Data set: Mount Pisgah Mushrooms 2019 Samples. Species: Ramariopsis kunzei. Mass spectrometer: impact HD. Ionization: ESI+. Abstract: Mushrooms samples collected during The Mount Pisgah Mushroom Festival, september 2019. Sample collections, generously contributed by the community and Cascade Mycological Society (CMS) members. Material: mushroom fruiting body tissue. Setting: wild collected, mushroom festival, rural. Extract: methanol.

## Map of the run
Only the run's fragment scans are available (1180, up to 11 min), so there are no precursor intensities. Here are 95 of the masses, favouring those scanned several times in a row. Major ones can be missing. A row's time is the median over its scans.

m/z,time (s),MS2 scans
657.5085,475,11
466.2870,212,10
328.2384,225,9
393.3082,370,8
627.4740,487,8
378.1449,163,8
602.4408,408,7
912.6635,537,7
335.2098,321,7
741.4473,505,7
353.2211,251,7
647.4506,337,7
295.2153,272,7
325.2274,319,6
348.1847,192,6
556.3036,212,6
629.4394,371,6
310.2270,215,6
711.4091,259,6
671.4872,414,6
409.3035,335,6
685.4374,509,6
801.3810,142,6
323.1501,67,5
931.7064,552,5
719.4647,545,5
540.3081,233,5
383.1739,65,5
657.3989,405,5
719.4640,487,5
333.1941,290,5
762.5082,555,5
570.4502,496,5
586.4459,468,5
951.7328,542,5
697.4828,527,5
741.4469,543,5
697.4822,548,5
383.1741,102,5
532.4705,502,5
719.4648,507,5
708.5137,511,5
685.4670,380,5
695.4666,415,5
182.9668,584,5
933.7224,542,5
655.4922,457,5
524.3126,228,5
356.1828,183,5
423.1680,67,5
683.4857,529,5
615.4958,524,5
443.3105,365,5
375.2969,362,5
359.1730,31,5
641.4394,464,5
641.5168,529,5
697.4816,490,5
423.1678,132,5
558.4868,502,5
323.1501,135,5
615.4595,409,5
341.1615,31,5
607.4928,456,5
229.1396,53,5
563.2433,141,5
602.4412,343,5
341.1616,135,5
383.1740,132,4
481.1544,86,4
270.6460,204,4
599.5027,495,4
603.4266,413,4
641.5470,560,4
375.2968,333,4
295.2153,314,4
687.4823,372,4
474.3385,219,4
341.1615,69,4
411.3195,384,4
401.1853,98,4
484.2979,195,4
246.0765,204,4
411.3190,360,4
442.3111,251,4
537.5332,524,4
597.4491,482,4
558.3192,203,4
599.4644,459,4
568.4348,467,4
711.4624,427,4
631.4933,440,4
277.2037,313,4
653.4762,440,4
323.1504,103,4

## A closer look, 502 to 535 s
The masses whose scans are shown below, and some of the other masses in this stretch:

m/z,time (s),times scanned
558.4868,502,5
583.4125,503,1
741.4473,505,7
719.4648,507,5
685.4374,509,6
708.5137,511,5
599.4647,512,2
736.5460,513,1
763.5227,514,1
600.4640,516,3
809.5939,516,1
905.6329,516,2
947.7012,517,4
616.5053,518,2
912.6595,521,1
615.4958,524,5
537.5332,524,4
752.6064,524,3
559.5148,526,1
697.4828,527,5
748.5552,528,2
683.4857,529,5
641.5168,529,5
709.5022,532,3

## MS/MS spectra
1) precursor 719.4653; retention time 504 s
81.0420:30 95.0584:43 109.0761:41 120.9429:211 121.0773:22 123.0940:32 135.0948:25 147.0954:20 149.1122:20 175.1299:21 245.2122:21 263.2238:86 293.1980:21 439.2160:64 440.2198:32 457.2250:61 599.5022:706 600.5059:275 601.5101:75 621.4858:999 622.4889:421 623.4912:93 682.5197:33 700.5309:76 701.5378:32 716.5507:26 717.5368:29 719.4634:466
Tentatively the lipid PA 36:4 (C39H69O8P, [M+Na]+). Confidence 0.51.
Peak formulas, by exact mass: 719.4634 C39H69NaO8P+ precursor; 621.4858 C39H66NaO4+ loss of H3PO4; 599.5022 C37H68NaO4+

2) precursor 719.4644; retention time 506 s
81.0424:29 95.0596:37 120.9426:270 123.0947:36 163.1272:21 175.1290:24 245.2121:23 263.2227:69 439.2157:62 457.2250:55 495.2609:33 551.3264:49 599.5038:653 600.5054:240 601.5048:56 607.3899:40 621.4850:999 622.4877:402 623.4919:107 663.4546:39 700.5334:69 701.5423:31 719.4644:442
Tentatively the lipid PA 36:4 (C39H69O8P, [M+Na]+). Confidence 0.50.
Peak formulas, by exact mass: 719.4644 C39H69NaO8P+ precursor; 621.4850 C39H66NaO4+ loss of H3PO4; 599.5038 C37H68NaO4+; 263.2227 C14H31O4+

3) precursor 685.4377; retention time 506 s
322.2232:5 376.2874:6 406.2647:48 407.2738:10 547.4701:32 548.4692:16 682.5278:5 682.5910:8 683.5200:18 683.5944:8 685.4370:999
Ion formula probably C42H63NaO4P+. Another ion of the same compound would help confirm this.

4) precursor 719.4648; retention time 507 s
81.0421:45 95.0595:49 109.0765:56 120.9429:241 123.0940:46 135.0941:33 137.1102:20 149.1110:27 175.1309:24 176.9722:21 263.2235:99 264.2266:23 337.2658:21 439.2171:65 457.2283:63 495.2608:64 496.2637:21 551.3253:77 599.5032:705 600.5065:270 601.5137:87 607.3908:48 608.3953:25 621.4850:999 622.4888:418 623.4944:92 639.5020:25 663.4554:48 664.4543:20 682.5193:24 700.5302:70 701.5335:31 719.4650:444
Tentatively the lipid PA 36:4 (C39H69O8P, [M+Na]+). Confidence 0.50.
Peak formulas, by exact mass: 719.4650 C39H69NaO8P+ precursor; 621.4850 C39H66NaO4+ loss of H3PO4; 599.5032 C37H68NaO4+

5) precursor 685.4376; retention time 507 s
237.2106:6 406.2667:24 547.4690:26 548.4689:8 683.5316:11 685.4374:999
Ion formula probably C42H63NaO4P+. Another ion of the same compound would help confirm this.

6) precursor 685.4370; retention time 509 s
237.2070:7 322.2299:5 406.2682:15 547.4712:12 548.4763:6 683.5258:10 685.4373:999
Ion formula probably C42H63NaO4P+. Another ion of the same compound would help confirm this.

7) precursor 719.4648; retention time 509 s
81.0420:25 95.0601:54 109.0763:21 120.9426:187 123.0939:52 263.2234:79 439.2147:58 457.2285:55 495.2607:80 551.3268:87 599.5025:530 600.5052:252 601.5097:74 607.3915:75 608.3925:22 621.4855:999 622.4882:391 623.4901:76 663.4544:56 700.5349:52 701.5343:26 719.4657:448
Tentatively the lipid PA 36:4 (C39H69O8P, [M+Na]+). Confidence 0.50.
Peak formulas, by exact mass: 719.4657 C39H69NaO8P+ precursor; 621.4855 C39H66NaO4+ loss of H3PO4; 599.5025 C37H68NaO4+

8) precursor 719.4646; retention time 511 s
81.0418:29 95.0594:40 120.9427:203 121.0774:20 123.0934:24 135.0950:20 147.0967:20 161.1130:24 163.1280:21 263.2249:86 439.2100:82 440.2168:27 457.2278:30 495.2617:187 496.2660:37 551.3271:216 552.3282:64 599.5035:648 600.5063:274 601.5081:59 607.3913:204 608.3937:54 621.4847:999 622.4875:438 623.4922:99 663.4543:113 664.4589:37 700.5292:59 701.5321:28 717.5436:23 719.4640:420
Ion formula probably C39H69NaO8P+. Confidence 0.51.
Peak formulas, by exact mass: 719.4640 C39H69NaO8P+ precursor; 621.4847 C39H66NaO4+ loss of H3PO4; 599.5035 C37H68NaO4+

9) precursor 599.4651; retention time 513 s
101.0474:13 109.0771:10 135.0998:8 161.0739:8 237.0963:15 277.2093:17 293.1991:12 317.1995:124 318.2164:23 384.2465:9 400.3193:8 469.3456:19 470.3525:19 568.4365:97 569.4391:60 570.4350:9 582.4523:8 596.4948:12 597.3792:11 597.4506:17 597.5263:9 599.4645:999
Formula candidates: C33H63N2O7+ 0.26. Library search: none.

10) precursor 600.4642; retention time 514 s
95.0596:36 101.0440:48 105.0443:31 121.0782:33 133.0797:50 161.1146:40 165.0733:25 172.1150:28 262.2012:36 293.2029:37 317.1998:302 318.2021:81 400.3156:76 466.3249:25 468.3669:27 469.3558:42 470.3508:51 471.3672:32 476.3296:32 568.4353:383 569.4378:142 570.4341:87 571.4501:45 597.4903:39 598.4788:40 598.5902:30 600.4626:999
Losses from the precursor: CH4O to 568.4353. Fragments with one fitting formula: 105.0443 C6H5N2+, 95.0596 C5H7N2+. No confident formula. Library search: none.

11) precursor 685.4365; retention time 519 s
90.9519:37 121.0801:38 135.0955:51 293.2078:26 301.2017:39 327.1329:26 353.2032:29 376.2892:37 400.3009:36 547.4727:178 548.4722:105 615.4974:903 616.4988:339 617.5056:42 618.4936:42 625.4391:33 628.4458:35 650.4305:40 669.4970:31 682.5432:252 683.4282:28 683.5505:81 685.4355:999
Ion formula probably C42H63NaO4P+. Another ion of the same compound would help confirm this. Some main peaks are unassigned, so the spectrum may be mixed.

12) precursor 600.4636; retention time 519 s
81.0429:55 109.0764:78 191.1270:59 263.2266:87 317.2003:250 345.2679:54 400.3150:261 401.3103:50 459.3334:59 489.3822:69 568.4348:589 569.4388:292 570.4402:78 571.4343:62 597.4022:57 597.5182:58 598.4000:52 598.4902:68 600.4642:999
Losses from the precursor: CH4O to 568.4348. Fragments with one fitting formula: 109.0764 C6H9N2+. No confident formula. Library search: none.

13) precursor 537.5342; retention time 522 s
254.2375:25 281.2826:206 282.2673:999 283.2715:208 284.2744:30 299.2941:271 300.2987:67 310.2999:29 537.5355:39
Formula candidates: C34H69N2O2+ 0.14. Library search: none.

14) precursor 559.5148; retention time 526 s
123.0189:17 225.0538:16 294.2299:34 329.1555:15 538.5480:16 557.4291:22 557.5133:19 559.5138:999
Likely inorganic or metal-containing ion. This scan alone may not settle the call. Confidence 0.69.

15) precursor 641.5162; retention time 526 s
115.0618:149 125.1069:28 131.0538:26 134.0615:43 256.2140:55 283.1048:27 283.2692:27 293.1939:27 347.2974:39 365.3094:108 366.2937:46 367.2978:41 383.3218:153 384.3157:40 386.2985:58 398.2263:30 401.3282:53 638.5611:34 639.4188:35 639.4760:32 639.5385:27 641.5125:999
Ion formula probably C39H70NaO5+. This scan alone may not settle the call.

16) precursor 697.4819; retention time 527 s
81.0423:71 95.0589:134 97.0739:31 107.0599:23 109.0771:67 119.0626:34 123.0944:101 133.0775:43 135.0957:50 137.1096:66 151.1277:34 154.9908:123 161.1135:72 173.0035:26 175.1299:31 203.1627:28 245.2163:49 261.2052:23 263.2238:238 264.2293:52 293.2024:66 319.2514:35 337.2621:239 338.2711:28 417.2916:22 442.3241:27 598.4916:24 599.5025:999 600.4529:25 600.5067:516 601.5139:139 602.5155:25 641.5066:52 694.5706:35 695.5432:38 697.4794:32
Ion C39H70O8P+, likely [M+H]+ of C39H69O8P; structure open.

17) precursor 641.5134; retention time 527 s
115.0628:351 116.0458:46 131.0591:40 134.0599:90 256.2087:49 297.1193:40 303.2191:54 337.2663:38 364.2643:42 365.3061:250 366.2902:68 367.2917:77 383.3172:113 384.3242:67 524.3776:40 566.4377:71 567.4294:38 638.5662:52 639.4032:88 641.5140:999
Ion formula probably C39H70NaO5+. This scan alone may not settle the call.

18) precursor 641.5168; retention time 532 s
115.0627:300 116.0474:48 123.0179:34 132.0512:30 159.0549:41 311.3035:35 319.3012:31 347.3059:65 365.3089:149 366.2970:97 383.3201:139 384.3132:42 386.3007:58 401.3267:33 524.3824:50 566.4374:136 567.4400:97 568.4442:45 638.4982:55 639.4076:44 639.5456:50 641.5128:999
Ion formula probably C39H70NaO5+. This scan alone may not settle the call.

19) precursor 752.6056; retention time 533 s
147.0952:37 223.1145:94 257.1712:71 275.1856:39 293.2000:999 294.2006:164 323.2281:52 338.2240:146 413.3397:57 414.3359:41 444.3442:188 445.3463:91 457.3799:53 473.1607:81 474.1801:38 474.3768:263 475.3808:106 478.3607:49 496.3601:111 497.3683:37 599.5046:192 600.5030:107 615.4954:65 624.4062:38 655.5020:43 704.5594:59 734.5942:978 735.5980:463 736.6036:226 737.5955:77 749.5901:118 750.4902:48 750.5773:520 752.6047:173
Tentatively the lipid HexCer 38:3;O2 (C44H81NO8, [M+H]+). Confidence 0.57.
Peak formulas, by exact mass: 752.6047 C44H82NO8+ precursor; 734.5942 C44H80NO7+ loss of H2O; 474.3768 C26H52NO6+; 413.3397 C28H45O2+; 338.2240 C23H30O2+•

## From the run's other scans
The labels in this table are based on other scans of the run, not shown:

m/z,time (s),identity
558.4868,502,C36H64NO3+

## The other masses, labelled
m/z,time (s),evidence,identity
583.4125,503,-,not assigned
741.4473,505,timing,probably [M+2Na-H]+ of the molecule that gives 719.4648 (tentatively PA 36:4)
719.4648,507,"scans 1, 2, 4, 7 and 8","tentatively PA 36:4, C39H69O8P [M+Na]+"
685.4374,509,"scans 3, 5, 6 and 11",tentatively C42H63NaO4P+
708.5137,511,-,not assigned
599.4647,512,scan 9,not assigned
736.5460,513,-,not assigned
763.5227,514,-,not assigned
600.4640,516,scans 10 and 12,not assigned
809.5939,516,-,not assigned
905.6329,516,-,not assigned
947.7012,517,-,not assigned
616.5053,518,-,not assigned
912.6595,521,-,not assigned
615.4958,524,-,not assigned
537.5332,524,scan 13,not assigned
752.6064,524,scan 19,"tentatively HexCer 38:3;O2, C44H81NO8 [M+H]+"
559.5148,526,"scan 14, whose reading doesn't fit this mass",not assigned
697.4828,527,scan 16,probably C39H69O8P [M+H]+
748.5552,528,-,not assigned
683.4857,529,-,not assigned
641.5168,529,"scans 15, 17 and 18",tentatively C39H70NaO5+
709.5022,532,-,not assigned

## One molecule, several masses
- At 507 s, 2 masses probably come from one molecule, tentatively PA 36:4 (C39H69O8P): 719.4648 [M+Na]+ and 741.4473 [M+2Na-H]+.